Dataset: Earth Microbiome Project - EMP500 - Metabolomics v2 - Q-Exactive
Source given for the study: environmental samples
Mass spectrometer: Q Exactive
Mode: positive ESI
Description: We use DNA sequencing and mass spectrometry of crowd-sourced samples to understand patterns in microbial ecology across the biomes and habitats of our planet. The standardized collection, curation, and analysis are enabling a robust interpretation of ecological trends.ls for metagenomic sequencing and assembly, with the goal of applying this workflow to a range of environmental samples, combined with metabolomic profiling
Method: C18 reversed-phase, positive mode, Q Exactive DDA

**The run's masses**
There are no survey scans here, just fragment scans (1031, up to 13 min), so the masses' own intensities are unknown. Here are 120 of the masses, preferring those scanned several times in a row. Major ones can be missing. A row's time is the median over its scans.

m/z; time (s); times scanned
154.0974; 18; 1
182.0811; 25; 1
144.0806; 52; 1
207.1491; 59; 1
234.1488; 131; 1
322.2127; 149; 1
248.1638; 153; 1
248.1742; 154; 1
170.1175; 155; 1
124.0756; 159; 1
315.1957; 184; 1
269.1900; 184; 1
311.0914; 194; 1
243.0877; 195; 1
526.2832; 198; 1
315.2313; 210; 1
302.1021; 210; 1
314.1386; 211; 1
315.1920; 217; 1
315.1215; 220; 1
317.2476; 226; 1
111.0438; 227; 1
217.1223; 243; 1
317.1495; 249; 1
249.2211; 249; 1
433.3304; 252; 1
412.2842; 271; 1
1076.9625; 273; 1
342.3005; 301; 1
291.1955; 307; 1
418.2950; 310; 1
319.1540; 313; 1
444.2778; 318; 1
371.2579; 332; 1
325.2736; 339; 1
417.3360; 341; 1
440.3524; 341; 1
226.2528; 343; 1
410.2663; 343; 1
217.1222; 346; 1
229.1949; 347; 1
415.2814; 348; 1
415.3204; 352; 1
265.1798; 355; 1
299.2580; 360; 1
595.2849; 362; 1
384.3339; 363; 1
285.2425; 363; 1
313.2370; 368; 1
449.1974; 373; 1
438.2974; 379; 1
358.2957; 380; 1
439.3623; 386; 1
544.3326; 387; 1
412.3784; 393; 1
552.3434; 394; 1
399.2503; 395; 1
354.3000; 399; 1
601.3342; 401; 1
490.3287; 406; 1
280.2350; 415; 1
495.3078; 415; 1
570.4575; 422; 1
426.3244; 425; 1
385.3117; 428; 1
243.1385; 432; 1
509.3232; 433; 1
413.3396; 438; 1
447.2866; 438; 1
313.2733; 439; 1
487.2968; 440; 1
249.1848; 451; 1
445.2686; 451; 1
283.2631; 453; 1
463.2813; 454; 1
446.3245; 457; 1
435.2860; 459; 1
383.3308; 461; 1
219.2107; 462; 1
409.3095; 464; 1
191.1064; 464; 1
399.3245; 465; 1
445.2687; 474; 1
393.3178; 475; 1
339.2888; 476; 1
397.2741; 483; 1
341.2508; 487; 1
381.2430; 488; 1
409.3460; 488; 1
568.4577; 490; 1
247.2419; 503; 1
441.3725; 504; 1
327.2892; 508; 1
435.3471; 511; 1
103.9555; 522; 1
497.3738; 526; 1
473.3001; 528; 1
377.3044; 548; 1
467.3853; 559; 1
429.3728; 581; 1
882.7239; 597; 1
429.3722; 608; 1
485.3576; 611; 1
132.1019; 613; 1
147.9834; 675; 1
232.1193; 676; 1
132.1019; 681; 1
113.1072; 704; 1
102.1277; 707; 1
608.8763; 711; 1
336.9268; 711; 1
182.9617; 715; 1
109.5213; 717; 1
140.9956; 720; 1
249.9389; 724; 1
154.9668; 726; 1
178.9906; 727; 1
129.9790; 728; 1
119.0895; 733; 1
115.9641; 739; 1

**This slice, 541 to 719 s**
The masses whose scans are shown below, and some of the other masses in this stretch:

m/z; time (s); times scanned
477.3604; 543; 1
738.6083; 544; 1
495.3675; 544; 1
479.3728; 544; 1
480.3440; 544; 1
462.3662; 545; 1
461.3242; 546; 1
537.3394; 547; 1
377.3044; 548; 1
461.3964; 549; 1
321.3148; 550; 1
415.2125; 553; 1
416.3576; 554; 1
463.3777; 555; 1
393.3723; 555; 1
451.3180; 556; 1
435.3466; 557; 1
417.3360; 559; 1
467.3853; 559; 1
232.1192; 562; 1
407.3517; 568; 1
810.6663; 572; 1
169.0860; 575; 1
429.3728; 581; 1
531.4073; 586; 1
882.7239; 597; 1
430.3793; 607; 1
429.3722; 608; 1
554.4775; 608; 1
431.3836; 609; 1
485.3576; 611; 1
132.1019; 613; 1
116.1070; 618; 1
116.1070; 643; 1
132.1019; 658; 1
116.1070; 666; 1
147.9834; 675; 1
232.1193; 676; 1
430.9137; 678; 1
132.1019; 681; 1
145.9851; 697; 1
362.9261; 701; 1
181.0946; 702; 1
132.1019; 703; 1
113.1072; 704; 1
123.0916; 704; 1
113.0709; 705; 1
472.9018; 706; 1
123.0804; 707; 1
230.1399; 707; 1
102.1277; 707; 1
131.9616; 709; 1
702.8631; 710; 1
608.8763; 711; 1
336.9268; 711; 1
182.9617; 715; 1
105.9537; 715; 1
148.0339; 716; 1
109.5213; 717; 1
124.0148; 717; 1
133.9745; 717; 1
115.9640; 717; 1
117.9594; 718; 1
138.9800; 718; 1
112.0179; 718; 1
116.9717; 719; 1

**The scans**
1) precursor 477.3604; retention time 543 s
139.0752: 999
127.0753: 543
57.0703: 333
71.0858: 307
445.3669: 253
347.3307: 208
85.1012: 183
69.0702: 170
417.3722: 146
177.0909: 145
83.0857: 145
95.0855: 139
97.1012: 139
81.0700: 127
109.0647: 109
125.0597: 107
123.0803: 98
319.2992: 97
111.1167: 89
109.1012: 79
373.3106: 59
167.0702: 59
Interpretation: Fragments with one fitting formula: 127.0753 C7H11O2+, 125.0597 C7H9O2+, 123.0803 C8H11O+, 111.1167 C8H15+, 109.1012 C8H13+, 109.0647 C7H9O+, 97.1012 C7H13+, 95.0855 C7H11+, 85.1012 C6H13+, 83.0857 C6H11+, 81.0700 C6H9+, 71.0858 C5H11+, 69.0702 C5H9+, 57.0703 C4H9+. Candidate ion formulas, none certain: C26H53O5S+ 0.25. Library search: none.

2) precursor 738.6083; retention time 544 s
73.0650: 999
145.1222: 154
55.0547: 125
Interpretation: Tentative composition C40H84NO10+. Another ion of the same compound would help confirm this.
Annotated peaks: 145.1222 C8H17O2+; 73.0650 C4H9O+; 55.0547 C4H7+

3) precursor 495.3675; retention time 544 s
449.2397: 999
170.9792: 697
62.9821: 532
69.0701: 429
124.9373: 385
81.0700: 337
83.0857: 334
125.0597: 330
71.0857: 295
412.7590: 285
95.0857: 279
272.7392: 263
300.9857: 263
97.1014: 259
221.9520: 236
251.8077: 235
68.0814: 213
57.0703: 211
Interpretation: Tentative composition C29H51O6+. Another ion of the same compound would help confirm this.

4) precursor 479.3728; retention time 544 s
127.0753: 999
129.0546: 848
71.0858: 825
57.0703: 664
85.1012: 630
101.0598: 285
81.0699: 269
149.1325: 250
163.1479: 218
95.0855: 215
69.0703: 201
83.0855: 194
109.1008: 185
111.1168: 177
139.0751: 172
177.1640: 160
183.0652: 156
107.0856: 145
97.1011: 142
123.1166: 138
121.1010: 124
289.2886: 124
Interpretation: Tentative composition C29H51O5+. This scan alone may not settle the call.
Annotated peaks: 289.2886 C21H37+; 183.0652 C9H11O4+; 177.1640 C13H21+; 163.1479 C12H19+; 149.1325 C11H17+; 139.0751 C8H11O2+; 129.0546 C6H9O3+; 127.0753 C7H11O2+; 123.1166 C9H15+; 121.1010 C9H13+; 111.1168 C8H15+; 109.1008 C8H13+; 107.0856 C8H11+; 101.0598 C5H9O2+; 97.1011 C7H13+; 95.0855 C7H11+; 85.1012 C6H13+; 83.0855 C6H11+; 81.0699 C6H9+; 71.0858 C5H11+; 69.0703 C5H9+; 57.0703 C4H9+

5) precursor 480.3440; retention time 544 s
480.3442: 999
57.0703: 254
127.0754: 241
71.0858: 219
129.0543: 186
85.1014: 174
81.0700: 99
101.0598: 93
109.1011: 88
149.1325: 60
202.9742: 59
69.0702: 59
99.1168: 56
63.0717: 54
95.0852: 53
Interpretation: Candidate ion formulas, none certain: C24H51NO6P+ 0.73. If right, neutral C24H50NO6P, [M+H]+. If C24H51NO6P+: peaks explained: 149.1325 C11H17+, 129.0543 C6H9O3+, 127.0754 C7H11O2+, 109.1011 C8H13+, 101.0598 C5H9O2+, 99.1168 C7H15+, 95.0852 C7H11+, 85.1014 C6H13+, 81.0700 C6H9+, 71.0858 C5H11+, 69.0702 C5H9+, 57.0703 C4H9+. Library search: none.

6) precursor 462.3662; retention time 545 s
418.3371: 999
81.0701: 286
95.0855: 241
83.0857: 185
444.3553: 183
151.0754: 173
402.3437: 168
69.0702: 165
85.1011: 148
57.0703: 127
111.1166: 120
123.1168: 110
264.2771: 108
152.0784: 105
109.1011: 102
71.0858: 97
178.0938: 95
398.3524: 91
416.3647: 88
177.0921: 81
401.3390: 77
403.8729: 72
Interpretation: Neutral losses: H2O to 444.3553. Fragments with one fitting formula: 151.0754 C9H11O2+, 123.1168 C9H15+, 111.1166 C8H15+, 109.1011 C8H13+, 95.0855 C7H11+, 85.1011 C6H13+, 83.0857 C6H11+, 81.0701 C6H9+, 71.0858 C5H11+, 69.0702 C5H9+, 57.0703 C4H9+. No formula scored well. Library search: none.

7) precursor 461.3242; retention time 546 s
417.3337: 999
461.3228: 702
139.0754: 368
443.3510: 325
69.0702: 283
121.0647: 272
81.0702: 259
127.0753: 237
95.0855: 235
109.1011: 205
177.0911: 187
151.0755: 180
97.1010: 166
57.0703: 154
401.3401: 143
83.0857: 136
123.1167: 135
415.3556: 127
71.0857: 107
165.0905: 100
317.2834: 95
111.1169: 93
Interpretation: Neutral losses: CO2 to 417.3337. Fragments with one fitting formula: 151.0755 C9H11O2+, 139.0754 C8H11O2+, 127.0753 C7H11O2+, 123.1167 C9H15+, 121.0647 C8H9O+, 111.1169 C8H15+, 109.1011 C8H13+, 97.1010 C7H13+, 95.0855 C7H11+, 83.0857 C6H11+, 81.0702 C6H9+, 71.0857 C5H11+, 69.0702 C5H9+, 57.0703 C4H9+. No formula scored well. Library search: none.

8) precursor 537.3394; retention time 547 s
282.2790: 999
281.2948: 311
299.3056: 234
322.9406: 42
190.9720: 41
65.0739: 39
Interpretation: No formula scored well. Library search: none.

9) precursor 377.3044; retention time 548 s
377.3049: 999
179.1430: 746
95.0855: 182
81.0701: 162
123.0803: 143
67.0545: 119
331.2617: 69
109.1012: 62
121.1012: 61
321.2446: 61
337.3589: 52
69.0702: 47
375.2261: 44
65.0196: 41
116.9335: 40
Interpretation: Likely formula C24H40O3 ([M+H]+, ion C24H41O3+). Likely class: Fatty Acyls.
Annotated peaks: 377.3049 C24H41O3+ (precursor); 179.1430 C12H19O+; 123.0803 C8H11O+; 121.1012 C9H13+; 109.1012 C8H13+; 95.0855 C7H11+; 81.0701 C6H9+; 69.0702 C5H9+; 67.0545 C5H7+
Possible structures for C24H40O3 [M+H]+ (probability): 16% CCCCCc1oc(C=CCCCCCCCCC(=O)OCC)c(C)c1C (in silico); 84% something else

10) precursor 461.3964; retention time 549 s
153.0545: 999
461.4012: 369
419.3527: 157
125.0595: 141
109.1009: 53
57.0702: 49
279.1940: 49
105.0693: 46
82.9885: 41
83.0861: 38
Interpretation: Fragments with one fitting formula: 153.0545 C8H9O3+, 125.0595 C7H9O2+, 109.1009 C8H13+. Candidate ion formulas, none certain: C28H54NaO3+ 0.12. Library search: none.

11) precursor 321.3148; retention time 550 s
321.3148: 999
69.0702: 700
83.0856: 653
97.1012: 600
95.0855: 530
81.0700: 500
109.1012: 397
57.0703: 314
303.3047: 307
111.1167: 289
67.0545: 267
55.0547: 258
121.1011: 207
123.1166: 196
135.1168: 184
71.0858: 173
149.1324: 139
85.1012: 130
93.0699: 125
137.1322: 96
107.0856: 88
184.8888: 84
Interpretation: Composition C22H41O+; not identified further. Likely class: Fatty Acyls.
Annotated peaks: 321.3148 C22H41O+ (precursor); 303.3047 C22H39+ loss of H2O; 149.1324 C11H17+; 137.1322 C10H17+; 135.1168 C10H15+; 123.1166 C9H15+; 121.1011 C9H13+; 111.1167 C8H15+; 109.1012 C8H13+; 107.0856 C8H11+; 97.1012 C7H13+; 95.0855 C7H11+; 93.0699 C7H9+; 85.1012 C6H13+; 83.0856 C6H11+; 81.0700 C6H9+; 71.0858 C5H11+; 69.0702 C5H9+; 67.0545 C5H7+; 57.0703 C4H9+; 55.0547 C4H7+

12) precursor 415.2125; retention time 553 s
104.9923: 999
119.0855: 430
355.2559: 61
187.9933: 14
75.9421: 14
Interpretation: Tentative composition C24H31O6+. This scan alone may not settle the call.

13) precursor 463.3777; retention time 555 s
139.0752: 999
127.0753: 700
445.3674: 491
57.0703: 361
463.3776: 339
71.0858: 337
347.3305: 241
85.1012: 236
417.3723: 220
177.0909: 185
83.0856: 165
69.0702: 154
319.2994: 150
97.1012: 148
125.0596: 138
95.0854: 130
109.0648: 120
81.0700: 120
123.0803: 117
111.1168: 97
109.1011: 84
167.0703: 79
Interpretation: Composition C29H51O4+; not identified further.
Annotated peaks: 463.3776 C29H51O4+ (precursor); 445.3674 C29H49O3+ loss of H2O; 417.3723 C28H49O2+ loss of CH2O2; 347.3305 C24H43O+; 319.2994 C22H39O+; 177.0909 C11H13O2+; 167.0703 C9H11O3+; 139.0752 C8H11O2+; 127.0753 C7H11O2+; 125.0596 C7H9O2+; 123.0803 C8H11O+; 111.1168 C8H15+; 109.1011 C8H13+; 109.0648 C7H9O+; 97.1012 C7H13+; 95.0854 C7H11+; 85.1012 C6H13+; 83.0856 C6H11+; 81.0700 C6H9+; 71.0858 C5H11+; 69.0702 C5H9+; 57.0703 C4H9+

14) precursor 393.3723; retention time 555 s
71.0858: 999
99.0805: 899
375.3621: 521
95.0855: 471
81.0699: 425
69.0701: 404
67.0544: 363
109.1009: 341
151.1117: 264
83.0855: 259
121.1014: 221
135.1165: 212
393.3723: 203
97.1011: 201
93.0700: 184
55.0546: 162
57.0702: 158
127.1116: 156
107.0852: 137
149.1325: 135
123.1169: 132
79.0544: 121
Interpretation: Likely the lipid FA 26:2 (C26H48O2, [M+H]+).
Annotated peaks: 393.3723 C26H49O2+ (precursor); 375.3621 C26H47O+ loss of H2O; 151.1117 C10H15O+; 149.1325 C11H17+; 135.1165 C10H15+; 127.1116 C8H15O+; 123.1169 C9H15+; 121.1014 C9H13+; 109.1009 C8H13+; 107.0852 C8H11+; 99.0805 C6H11O+; 97.1011 C7H13+; 95.0855 C7H11+; 93.0700 C7H9+; 83.0855 C6H11+; 81.0699 C6H9+; 79.0544 C6H7+; 71.0858 C5H11+; 69.0701 C5H9+; 67.0544 C5H7+; 57.0702 C4H9+; 55.0546 C4H7+

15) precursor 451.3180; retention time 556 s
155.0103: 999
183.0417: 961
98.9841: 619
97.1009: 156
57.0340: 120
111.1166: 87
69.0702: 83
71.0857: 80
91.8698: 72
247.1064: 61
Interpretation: Likely the lipid LPA O-20:1 (C23H47O6P, [M+H]+).
Annotated peaks: 183.0417 C5H12O5P+; 155.0103 C3H8O5P+; 111.1166 C8H15+; 98.9841 H4O4P+; 97.1009 C7H13+; 71.0857 C5H11+; 69.0702 C5H9+; 57.0340 C3H5O+

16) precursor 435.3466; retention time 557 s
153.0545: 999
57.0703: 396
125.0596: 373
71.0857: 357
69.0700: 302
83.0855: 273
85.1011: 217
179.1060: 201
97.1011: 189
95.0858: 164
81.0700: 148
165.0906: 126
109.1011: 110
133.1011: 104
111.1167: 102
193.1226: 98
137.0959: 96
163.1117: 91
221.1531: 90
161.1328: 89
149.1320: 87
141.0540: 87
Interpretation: Composition C27H47O4+; not identified further.
Annotated peaks: 221.1531 C14H21O2+; 193.1226 C12H17O2+; 179.1060 C11H15O2+; 165.0906 C10H13O2+; 163.1117 C11H15O+; 161.1328 C12H17+; 153.0545 C8H9O3+; 149.1320 C11H17+; 141.0540 C7H9O3+; 137.0959 C9H13O+; 133.1011 C10H13+; 125.0596 C7H9O2+; 111.1167 C8H15+; 109.1011 C8H13+; 97.1011 C7H13+; 95.0858 C7H11+; 85.1011 C6H13+; 83.0855 C6H11+; 81.0700 C6H9+; 71.0857 C5H11+; 69.0700 C5H9+; 57.0703 C4H9+

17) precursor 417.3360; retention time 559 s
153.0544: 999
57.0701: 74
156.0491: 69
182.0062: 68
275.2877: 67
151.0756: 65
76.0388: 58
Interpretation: Tentative composition C27H45O3+.
Annotated peaks: 153.0544 C8H9O3+; 151.0756 C9H11O2+; 57.0701 C4H9+

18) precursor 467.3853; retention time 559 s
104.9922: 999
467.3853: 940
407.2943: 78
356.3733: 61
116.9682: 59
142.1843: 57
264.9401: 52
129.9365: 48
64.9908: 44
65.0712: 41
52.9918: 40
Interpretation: Tentative composition C30H52NaO2+. Another ion of the same compound would help confirm this.

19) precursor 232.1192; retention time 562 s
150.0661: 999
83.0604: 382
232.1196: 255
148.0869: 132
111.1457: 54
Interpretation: Tentative composition C11H14N5O+. This spectrum alone may not be enough to confirm it.
Annotated peaks: 232.1196 C11H14N5O+ (precursor); 150.0661 C7H8N3O+ loss of C4H6N2; 148.0869 C8H10N3+ loss of C3H4N2O; 83.0604 C4H7N2+

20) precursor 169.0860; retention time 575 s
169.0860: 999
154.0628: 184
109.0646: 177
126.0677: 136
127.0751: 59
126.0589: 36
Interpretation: Likely formula C9H12O3 ([M+H]+, ion C9H13O3+).
Annotated peaks: 169.0860 C9H13O3+ (precursor); 154.0628 C8H10O3+•; 127.0751 C7H11O2+ loss of C2H2O; 109.0646 C7H9O+ loss of C2H4O2
Possible structures for C9H12O3 [M+H]+ (probability): 32% 1,3,5-Trimethoxybenzene, COc1cc(OC)cc(OC)c1; 10% 2-methoxy-3,5,6-trimethylpyran-4-one, COc1oc(C)c(C)c(=O)c1C; 58% something else

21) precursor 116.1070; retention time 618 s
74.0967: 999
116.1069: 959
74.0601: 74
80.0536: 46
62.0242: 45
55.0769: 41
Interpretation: Composition C6H14NO+; not identified further.
Annotated peaks: 116.1069 C6H14NO+ (precursor); 74.0967 C4H12N+ loss of C2H2O; 74.0601 C3H8NO+ loss of C3H6

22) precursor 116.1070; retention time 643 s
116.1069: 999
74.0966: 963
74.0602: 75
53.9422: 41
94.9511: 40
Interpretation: Composition C6H14NO+; not identified further. Likely class: Carboxylic acids and derivatives.
Annotated peaks: 116.1069 C6H14NO+ (precursor); 74.0966 C4H12N+ loss of C2H2O; 74.0602 C3H8NO+ loss of C3H6

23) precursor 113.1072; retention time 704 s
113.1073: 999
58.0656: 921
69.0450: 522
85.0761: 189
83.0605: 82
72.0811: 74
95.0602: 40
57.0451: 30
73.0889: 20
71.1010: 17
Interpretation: Likely formula C6H12N2 ([M+H]+, ion C6H13N2+). Likely class: Organonitrogen compounds.
Annotated peaks: 113.1073 C6H13N2+ (precursor); 85.0761 C4H9N2+ loss of C2H4; 83.0605 C4H7N2+ loss of C2H6; 72.0811 C4H10N+ loss of C2H3N; 69.0450 C3H5N2+ loss of C3H8; 58.0656 C3H8N+ loss of C3H5N
Possible structures for C6H13N2 [M]+ (probability): 15% cyanomethyl-ethyl-dimethylazanium, CC[N+](C)(C)CC#N; 85% something else

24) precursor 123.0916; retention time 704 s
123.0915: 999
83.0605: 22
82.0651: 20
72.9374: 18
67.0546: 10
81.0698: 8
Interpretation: Composition C7H11N2+; not identified further.
Annotated peaks: 123.0915 C7H11N2+ (precursor); 83.0605 C4H7N2+ loss of C3H4; 82.0651 C5H8N+ loss of C2H3N; 81.0698 C6H9+ loss of CH2N2; 67.0546 C5H7+ loss of C2H4N2

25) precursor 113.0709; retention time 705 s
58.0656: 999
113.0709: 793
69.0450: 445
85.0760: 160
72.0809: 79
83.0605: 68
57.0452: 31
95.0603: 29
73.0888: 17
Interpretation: Composition C5H9N2O+; not identified further.
Annotated peaks: 113.0709 C5H9N2O+ (precursor); 85.0760 C4H9N2+ loss of CO; 83.0605 C4H7N2+ loss of CH2O; 69.0450 C3H5N2+ loss of C2H4O; 58.0656 C3H8N+ loss of C2HNO

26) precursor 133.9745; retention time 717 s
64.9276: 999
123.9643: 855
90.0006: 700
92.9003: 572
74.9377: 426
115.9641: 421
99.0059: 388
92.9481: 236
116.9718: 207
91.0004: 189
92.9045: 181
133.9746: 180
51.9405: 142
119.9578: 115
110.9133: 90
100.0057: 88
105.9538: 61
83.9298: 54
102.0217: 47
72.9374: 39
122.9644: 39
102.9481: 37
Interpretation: Likely inorganic or metal-containing ion.

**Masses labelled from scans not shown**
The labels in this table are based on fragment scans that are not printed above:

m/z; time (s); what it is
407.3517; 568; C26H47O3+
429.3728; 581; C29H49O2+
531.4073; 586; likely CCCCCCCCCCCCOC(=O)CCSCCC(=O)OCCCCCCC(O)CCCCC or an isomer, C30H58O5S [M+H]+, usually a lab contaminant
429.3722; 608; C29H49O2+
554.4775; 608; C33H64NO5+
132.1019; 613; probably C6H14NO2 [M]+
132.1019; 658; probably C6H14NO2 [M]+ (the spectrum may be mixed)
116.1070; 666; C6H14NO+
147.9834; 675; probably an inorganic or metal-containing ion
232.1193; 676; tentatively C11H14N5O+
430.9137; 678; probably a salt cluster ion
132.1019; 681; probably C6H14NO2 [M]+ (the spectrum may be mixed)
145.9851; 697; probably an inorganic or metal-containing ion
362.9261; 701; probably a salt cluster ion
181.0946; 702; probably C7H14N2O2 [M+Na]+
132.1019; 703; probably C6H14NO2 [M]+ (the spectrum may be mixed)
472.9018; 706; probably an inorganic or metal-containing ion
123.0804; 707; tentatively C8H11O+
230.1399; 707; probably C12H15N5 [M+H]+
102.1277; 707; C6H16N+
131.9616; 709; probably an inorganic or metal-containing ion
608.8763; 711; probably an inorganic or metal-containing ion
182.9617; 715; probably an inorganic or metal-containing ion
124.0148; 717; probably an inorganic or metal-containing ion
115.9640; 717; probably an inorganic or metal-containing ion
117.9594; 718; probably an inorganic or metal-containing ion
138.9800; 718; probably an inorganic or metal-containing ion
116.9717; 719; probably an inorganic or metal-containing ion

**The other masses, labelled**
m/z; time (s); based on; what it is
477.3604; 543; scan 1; unassigned
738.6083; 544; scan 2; tentatively C40H84NO10+
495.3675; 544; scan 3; tentatively C29H51O6+
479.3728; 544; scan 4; tentatively C29H51O5+
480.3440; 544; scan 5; unassigned
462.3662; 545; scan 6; unassigned
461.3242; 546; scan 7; unassigned
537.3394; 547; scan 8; unassigned
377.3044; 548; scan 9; probably C24H40O3 [M+H]+
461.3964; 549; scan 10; unassigned
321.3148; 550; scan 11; C22H41O+
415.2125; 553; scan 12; tentatively C24H31O6+
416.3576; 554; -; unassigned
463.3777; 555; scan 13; C29H51O4+
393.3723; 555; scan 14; likely FA 26:2, C26H48O2 [M+H]+
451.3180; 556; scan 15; likely LPA O-20:1, C23H47O6P [M+H]+
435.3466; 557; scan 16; C27H47O4+
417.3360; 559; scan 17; tentatively C27H45O3+
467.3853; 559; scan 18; tentatively C30H52NaO2+
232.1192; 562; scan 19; tentatively C11H14N5O+
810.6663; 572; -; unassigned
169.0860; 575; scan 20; probably C9H12O3 [M+H]+
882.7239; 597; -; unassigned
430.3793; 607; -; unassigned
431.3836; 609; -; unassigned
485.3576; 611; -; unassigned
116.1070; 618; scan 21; C6H14NO+
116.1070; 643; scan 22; C6H14NO+
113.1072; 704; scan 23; probably C6H12N2 [M+H]+
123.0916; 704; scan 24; C7H11N2+
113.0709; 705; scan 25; C5H9N2O+
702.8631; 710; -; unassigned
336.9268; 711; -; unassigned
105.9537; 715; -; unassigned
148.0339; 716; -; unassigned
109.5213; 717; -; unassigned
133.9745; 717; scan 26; probably an inorganic or metal-containing ion
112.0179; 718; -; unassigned